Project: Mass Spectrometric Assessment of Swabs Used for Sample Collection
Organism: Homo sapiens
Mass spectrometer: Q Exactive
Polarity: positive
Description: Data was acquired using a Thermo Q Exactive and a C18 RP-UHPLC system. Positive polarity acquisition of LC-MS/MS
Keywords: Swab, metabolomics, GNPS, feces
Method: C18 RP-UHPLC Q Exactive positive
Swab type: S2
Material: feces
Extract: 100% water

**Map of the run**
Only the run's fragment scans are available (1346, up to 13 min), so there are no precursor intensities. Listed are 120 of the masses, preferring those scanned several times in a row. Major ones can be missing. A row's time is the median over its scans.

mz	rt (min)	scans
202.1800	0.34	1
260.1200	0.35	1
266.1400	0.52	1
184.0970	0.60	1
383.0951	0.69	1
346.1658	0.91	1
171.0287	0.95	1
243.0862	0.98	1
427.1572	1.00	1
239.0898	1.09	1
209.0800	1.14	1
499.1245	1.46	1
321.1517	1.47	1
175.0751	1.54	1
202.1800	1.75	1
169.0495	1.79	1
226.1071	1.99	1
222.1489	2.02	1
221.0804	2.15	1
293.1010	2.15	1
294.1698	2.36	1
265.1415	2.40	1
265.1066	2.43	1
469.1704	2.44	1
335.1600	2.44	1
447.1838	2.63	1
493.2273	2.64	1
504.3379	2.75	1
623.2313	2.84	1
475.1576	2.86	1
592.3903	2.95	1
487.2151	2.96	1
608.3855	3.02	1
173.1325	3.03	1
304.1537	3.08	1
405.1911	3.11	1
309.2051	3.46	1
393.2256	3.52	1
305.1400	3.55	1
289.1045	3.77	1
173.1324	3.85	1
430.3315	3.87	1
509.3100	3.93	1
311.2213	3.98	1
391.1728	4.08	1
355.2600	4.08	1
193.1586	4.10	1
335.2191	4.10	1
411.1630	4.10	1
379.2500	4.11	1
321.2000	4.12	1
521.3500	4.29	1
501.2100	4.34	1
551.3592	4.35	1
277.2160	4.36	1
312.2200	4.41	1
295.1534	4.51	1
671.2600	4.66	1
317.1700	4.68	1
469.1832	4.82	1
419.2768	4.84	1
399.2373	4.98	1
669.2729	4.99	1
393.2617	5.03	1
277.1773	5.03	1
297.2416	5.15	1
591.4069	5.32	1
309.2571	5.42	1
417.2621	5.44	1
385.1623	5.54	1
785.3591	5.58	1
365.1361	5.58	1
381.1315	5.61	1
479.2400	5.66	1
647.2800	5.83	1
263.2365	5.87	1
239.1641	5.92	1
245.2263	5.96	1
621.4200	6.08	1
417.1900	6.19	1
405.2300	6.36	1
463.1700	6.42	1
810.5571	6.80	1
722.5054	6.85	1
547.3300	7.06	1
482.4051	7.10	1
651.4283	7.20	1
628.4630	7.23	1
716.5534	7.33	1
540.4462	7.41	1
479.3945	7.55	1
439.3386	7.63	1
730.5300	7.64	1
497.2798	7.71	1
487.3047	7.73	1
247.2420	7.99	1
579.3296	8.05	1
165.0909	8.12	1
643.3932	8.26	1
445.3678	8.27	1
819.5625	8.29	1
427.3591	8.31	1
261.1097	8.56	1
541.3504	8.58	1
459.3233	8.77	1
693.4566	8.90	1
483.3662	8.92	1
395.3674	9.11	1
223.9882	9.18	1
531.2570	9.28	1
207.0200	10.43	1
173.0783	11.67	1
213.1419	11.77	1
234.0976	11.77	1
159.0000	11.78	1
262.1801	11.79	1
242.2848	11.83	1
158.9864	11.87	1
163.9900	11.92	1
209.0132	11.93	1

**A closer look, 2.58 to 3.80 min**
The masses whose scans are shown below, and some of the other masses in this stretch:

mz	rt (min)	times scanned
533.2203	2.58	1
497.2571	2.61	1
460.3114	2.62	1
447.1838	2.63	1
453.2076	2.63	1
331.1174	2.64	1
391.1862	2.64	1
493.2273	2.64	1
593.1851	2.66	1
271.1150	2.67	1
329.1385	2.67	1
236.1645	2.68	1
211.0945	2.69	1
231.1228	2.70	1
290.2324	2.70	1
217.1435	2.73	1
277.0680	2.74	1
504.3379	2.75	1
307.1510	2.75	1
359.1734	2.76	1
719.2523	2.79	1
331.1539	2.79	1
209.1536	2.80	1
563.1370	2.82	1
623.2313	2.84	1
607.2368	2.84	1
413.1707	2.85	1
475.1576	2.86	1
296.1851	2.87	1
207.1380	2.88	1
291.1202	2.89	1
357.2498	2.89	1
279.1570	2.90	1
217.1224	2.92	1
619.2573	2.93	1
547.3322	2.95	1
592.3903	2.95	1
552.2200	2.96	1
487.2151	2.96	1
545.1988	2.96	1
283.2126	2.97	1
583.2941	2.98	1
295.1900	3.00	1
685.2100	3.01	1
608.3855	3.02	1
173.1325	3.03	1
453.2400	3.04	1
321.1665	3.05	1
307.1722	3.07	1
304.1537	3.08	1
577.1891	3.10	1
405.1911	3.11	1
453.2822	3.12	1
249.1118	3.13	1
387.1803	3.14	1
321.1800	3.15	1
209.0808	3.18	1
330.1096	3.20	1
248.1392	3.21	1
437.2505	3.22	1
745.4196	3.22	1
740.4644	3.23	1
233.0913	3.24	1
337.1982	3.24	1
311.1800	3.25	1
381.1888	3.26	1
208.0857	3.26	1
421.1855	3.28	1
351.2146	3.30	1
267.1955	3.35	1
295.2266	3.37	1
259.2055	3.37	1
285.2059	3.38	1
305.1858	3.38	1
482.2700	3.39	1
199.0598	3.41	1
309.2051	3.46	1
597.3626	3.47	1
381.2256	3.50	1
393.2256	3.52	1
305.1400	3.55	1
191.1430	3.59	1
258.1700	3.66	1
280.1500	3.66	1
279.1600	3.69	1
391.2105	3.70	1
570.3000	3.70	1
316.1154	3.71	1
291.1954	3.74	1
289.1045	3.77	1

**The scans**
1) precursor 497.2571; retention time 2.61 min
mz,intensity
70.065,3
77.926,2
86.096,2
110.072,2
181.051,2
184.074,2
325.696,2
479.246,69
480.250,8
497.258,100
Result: Mass differences fit H2O to 479.246. Tentative formulas, best first: C21H38N4NaO8+ 0.20. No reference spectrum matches.

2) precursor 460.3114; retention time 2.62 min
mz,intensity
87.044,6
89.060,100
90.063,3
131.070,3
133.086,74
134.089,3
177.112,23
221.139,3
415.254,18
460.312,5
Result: [M+NH4]+ of C20H42O10; best candidate, uncertain: PEG-10EO, CCOCCOCCOCCOCCOCCOCCOCCOCCOCCO. (p = 0.55). Likely class: Organooxygen compounds.
Candidates for C20H42O10 [M+NH4]+, with the chance of each:
- PEG-10EO, CCOCCOCCOCCOCCOCCOCCOCCOCCOCCO, p=0.55
- something else, p=0.45
Peaks:
- 87.044 C4H7O2+
- 89.060 C4H9O2+
- 133.086 C6H13O3+
- 177.112 C8H17O4+
- 415.254 C18H39O10+ loss of C2H7N
- 460.312 C20H46NO10+ (precursor)

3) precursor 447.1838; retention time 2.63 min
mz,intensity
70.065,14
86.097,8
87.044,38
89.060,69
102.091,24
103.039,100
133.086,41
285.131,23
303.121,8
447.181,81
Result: Mass differences fit C6H10O5 to 285.131. Small ions: 133.086 C6H13O3+, 103.039 C4H7O3+, 89.060 C4H9O2+, 87.044 C4H7O2+, 86.097 C5H12N+, 70.065 C4H8N+. Often a marker: 133.086 (polyethylene glycol unit), 89.060 (polyethylene glycol unit); isomers are possible. Formula: undetermined. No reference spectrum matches.

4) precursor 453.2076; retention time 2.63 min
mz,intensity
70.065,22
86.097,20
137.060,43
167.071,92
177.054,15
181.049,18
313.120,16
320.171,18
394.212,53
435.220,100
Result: Small ions: 86.097 C5H12N+, 70.065 C4H8N+. Often a marker: 70.065 (proline immonium); isomers are possible. Formula: undetermined. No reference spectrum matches.

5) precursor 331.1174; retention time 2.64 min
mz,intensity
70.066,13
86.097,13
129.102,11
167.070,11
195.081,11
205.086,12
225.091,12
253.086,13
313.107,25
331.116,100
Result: Mass differences fit H2O to 313.107. Small ions: 86.097 C5H12N+, 70.066 C4H8N+. Often a marker: 86.097 (leucine or isoleucine immonium), 70.066 (proline immonium); isomers are possible. Formula: undetermined. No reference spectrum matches.

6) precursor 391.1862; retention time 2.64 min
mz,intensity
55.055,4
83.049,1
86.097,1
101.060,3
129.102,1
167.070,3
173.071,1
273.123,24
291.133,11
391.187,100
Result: Tentative formulas, best first: C20H27N2O6+ 0.55. Under C20H27N2O6+: fragment formulas: 291.133 C15H19N2O4+, 273.123 C15H17N2O3+, 173.071 C10H9N2O+, 167.070 C9H11O3+, 129.102 C6H13N2O+, 101.060 C5H9O2+, 86.097 C5H12N+, 83.049 C5H7O+, 55.055 C4H7+. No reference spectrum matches.

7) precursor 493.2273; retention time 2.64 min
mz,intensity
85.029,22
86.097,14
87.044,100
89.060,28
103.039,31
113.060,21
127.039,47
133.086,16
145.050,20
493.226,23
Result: Small ions: 113.060 C6H9O2+, 103.039 C4H7O3+, 89.060 C4H9O2+, 87.044 C4H7O2+, 86.097 C5H12N+, 85.029 C4H5O2+. Often a marker: 89.060 (polyethylene glycol unit); isomers are possible. Formula: undetermined. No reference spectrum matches.

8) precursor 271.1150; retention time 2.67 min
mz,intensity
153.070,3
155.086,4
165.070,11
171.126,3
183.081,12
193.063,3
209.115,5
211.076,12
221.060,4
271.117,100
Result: Likely calcium adduct ion: CaC11H23N2OS+. (p = 0.51)

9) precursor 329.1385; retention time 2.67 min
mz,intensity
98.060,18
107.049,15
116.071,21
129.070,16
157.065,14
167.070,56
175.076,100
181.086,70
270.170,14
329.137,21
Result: Small ions: 129.070 C10H9+, 116.071 C5H10NO2+, 107.049 C7H7O+, 98.060 C5H8NO+. Tentative formulas, best first: C11H25N2O7S+ 0.41. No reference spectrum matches.

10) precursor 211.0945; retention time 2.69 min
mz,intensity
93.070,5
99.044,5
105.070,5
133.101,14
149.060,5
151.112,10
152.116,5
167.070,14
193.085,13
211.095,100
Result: Ion formula probably C9H16NaO4+. The call may need more than this one scan.

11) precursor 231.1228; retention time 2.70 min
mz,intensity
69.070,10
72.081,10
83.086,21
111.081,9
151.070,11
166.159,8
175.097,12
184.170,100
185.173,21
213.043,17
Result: Composition C11H19O5+; not identified further. A better scan would help confirm this. Much of the strong signal is not assigned to this ion.

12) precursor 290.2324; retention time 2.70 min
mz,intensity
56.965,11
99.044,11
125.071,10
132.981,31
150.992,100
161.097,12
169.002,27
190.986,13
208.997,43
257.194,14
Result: Formula: undetermined. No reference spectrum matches.

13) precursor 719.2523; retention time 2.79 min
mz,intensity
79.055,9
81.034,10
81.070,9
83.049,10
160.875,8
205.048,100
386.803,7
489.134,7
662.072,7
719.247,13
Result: Ion formula probably C33H44NaO16+. (p = 0.74).
Peaks:
- 79.055 C6H7+
- 81.034 C5H5O+
- 81.070 C6H9+
- 83.049 C5H7O+
- 205.048 C9H10NaO4+
- 719.247 C33H44NaO16+ (precursor)

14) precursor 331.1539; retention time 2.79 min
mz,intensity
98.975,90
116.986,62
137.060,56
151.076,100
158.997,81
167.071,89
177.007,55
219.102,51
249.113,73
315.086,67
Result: Formula: undetermined. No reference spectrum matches.

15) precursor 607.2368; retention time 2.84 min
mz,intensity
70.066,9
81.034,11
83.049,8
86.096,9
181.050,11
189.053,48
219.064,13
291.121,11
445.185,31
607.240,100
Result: Mass differences fit C6H10O5 to 445.185. Small ions: 86.096 C5H12N+, 83.049 C5H7O+, 81.034 C5H5O+, 70.066 C4H8N+. Often a marker: 86.096 (leucine or isoleucine immonium), 70.066 (proline immonium); isomers are possible. Formula: undetermined. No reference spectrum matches.

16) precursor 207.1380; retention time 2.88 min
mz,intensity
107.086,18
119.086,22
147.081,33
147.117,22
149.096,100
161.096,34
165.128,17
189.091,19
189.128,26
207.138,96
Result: Composition C13H19O2+; not identified further. (p = 1.00).
Peaks:
- 107.086 C8H11+
- 119.086 C9H11+ loss of C4H8O2
- 147.081 C10H11O+ loss of C3H8O
- 147.117 C11H15+ loss of C2H4O2
- 149.096 C10H13O+ loss of C3H6O
- 161.096 C11H13O+ loss of C2H6O
- 165.128 C11H17O+ loss of C2H2O
- 189.128 C13H17O+ loss of H2O
- 207.138 C13H19O2+ (precursor)

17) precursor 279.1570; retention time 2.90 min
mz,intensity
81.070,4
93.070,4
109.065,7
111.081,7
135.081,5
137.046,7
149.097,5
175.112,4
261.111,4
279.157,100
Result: Small ions: 137.046 C5H5N4O+, 111.081 C7H11O+, 109.065 C7H9O+, 93.070 C7H9+, 81.070 C6H9+. Formula: undetermined. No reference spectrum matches.

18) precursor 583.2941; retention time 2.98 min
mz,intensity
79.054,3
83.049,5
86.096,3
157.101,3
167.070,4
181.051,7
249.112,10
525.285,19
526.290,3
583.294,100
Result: Small ions: 86.096 C5H12N+, 83.049 C5H7O+, 79.054 C6H7+. Often a marker: 86.096 (leucine or isoleucine immonium); isomers are possible. Formula: undetermined. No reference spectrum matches.

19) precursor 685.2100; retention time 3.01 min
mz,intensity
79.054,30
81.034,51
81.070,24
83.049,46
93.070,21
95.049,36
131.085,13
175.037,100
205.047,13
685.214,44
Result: Tentative formulas, best first: C27H42O18P+ 0.73; C32H38NaO15+ 0.25. The first would be C27H41O18P as [M+H]+. Under C27H42O18P+: fragment formulas: 205.047 C4H14O7P+, 175.037 C3H12O6P+, 131.085 C10H11+, 95.049 C6H7O+, 93.070 C7H9+, 83.049 C5H7O+, 81.070 C6H9+, 81.034 C5H5O+, 79.054 C6H7+. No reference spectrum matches.

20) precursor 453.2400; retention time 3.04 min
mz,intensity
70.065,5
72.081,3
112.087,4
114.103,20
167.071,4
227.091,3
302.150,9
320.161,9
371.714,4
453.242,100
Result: Small ions: 167.071 C9H11O3+, 114.103 C5H12N3+, 112.087 C5H10N3+, 72.081 C4H10N+, 70.065 C4H8N+. Often a marker: 70.065 (proline immonium); isomers are possible. Formula: undetermined. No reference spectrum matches.

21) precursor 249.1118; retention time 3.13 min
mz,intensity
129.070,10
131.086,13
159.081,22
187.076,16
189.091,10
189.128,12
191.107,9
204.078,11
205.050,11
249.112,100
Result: Composition C14H17O4+; not identified further. (p = 1.00).
Peaks:
- 129.070 C10H9+
- 131.086 C10H11+
- 159.081 C11H11O+ loss of C3H6O3
- 187.076 C12H11O2+ loss of C2H6O2
- 189.091 C12H13O2+ loss of C2H4O2
- 191.107 C12H15O2+ loss of C2H2O2
- 204.078 C12H12O3+•
- 205.050 C11H9O4+ loss of C3H8
- 249.112 C14H17O4+ (precursor)

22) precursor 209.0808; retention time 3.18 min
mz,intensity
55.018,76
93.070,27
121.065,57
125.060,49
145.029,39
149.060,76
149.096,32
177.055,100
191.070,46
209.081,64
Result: Composition C11H13O4+; not identified further. (p = 1.00).
Peaks:
- 55.018 C3H3O+
- 93.070 C7H9+
- 121.065 C8H9O+ loss of C3H4O3
- 125.060 C7H9O2+ loss of C4H4O2
- 145.029 C9H5O2+
- 149.060 C9H9O2+ loss of C2H4O2
- 177.055 C10H9O3+ loss of CH4O
- 191.070 C11H11O3+ loss of H2O
- 209.081 C11H13O4+ (precursor)

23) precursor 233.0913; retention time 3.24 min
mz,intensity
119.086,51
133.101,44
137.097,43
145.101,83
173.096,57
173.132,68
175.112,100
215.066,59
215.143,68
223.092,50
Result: Small ions: 137.097 C9H13O+, 133.101 C10H13+, 119.086 C9H11+. Formula: undetermined. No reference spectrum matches.

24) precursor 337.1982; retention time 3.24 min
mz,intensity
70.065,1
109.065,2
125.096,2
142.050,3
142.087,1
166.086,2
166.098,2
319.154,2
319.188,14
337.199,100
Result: Mass differences fit H2O to 319.188. Small ions: 142.087 C7H12NO2+, 125.096 C8H13O+, 109.065 C7H9O+, 70.065 C4H8N+. Formula: undetermined. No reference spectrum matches.

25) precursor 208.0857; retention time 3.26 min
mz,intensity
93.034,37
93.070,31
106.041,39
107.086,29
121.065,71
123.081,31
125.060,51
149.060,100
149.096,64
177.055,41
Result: Formula: undetermined. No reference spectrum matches.

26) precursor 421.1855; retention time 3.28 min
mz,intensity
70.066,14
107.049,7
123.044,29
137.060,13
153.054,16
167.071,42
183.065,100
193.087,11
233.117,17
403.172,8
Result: Small ions: 123.044 C7H7O2+, 107.049 C7H7O+, 70.066 C4H8N+. Formula: undetermined. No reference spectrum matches.

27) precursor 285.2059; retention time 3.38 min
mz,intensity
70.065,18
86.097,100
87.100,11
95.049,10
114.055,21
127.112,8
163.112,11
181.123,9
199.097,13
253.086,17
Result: Small ions: 127.112 C8H15O+, 95.049 C6H7O+, 86.097 C5H12N+, 70.065 C4H8N+. Often a marker: 86.097 (leucine or isoleucine immonium), 70.065 (proline immonium); isomers are possible. Formula: undetermined. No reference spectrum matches.

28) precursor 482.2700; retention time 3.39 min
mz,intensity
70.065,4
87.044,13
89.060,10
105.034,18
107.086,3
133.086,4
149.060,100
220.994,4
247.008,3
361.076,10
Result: Small ions: 89.060 C4H9O2+, 87.044 C4H7O2+. Formula: undetermined. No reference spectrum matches.

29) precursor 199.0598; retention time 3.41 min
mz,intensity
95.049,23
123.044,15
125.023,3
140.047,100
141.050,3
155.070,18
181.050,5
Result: C9H10O5, seen as [M+H]+. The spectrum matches Syringic acid, COc1cc(C(=O)O)cc(OC)c1O (MSI level 2).
Peaks:
- 95.049 C6H7O+
- 123.044 C7H7O2+ loss of C2H4O3
- 125.023 C6H5O3+ loss of C3H6O2
- 140.047 C7H8O3+•
- 155.070 C8H11O3+ loss of CO2
- 181.050 C9H9O4+ loss of H2O

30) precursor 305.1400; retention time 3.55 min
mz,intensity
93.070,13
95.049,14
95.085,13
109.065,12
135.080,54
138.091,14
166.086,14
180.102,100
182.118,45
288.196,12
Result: Small ions: 95.085 C7H11+, 93.070 C7H9+. Formula: undetermined. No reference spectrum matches.

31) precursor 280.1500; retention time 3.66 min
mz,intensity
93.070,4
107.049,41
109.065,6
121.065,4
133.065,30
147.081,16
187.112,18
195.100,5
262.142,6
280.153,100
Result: Small ions: 109.065 C7H9O+, 93.070 C7H9+. Formula: undetermined. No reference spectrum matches.

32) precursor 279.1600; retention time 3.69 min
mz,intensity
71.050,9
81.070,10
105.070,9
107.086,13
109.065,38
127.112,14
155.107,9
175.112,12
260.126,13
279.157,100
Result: Small ions: 155.107 C9H15O2+, 127.112 C8H15O+, 109.065 C7H9O+, 107.086 C8H11+, 105.070 C8H9+, 81.070 C6H9+, 71.050 C4H7O+. Formula: undetermined. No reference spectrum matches.

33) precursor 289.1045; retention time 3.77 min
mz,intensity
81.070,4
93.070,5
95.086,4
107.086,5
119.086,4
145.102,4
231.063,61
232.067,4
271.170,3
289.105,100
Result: Likely formula C14H18O5 ([M+Na]+, ion C14H18NaO5+). (p = 0.83).
Peaks:
- 81.070 C6H9+
- 93.070 C7H9+
- 95.086 C7H11+
- 107.086 C8H11+
- 119.086 C9H11+
- 145.102 C11H13+
- 231.063 C11H12NaO4+ loss of C3H6O
- 289.105 C14H18NaO5+ (precursor)

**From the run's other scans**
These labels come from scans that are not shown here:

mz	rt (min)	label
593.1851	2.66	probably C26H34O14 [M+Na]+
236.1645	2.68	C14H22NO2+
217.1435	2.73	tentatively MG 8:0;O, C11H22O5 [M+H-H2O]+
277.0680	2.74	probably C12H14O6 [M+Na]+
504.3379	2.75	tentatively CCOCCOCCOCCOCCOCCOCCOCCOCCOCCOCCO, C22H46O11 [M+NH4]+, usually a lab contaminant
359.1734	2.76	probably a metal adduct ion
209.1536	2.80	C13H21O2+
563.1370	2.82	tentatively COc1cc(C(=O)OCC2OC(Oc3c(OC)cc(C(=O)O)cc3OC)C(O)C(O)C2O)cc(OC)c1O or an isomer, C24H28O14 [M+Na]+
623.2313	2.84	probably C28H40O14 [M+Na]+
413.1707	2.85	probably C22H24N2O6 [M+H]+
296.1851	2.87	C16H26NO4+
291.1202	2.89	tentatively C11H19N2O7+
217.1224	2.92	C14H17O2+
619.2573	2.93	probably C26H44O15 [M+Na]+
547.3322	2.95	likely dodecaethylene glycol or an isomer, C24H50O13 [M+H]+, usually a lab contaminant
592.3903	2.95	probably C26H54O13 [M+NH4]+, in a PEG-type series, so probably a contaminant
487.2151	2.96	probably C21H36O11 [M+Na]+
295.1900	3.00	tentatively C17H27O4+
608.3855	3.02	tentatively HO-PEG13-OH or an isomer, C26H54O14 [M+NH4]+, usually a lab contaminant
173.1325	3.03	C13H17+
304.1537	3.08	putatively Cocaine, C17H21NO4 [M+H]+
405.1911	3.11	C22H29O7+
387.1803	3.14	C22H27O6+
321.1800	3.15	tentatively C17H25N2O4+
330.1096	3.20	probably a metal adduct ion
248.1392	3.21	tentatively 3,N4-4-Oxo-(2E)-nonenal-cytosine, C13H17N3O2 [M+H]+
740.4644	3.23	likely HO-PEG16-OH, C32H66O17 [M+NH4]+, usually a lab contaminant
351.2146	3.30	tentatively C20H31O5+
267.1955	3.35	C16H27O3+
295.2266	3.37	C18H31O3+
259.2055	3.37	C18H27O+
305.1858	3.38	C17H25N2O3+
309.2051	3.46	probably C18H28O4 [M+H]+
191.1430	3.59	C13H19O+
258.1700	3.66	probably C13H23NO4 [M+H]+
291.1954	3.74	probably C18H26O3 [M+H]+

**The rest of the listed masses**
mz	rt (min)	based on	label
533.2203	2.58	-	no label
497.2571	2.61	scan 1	no label
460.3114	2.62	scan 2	tentatively PEG-10EO, C20H42O10 [M+NH4]+, usually a lab contaminant
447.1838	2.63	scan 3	no label
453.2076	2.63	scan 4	no label
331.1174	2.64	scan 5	no label
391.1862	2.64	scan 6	no label
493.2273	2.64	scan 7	no label
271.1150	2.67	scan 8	probably a calcium adduct ion
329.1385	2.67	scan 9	no label
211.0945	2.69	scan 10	tentatively C9H16NaO4+
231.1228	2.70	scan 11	probably C11H19O5+ (the spectrum may be mixed)
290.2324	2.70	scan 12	no label
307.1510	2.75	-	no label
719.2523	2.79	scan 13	tentatively C33H44NaO16+
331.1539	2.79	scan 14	no label
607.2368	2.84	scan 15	no label
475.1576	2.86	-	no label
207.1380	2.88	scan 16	C13H19O2+
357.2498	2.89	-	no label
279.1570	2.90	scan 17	no label
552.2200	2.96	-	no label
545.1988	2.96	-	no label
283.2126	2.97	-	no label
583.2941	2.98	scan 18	no label
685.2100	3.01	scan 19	no label
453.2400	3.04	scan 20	no label
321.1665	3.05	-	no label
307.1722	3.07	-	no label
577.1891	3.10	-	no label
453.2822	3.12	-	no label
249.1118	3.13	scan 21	C14H17O4+
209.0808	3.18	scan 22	C11H13O4+
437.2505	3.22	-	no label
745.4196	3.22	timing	probably [M+Na]+ of the molecule that gives 740.4644 (likely HO-PEG16-OH), usually a lab contaminant
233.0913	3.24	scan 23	no label
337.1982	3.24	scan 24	no label
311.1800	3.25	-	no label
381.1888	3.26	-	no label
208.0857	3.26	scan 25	no label
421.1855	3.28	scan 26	no label
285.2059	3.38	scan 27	no label
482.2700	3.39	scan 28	no label
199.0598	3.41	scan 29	putatively Syringic acid, C9H10O5 [M+H]+
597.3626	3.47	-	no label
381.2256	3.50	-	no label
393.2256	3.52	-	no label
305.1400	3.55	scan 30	no label
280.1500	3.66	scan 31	no label
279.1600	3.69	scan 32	no label
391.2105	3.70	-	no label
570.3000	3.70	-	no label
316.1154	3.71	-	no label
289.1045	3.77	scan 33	probably C14H18O5 [M+Na]+

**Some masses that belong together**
- At 3.23 min, 2 masses probably come from one molecule, likely HO-PEG16-OH (C32H66O17), usually a lab contaminant: 740.4644 [M+NH4]+ and 745.4196 [M+Na]+.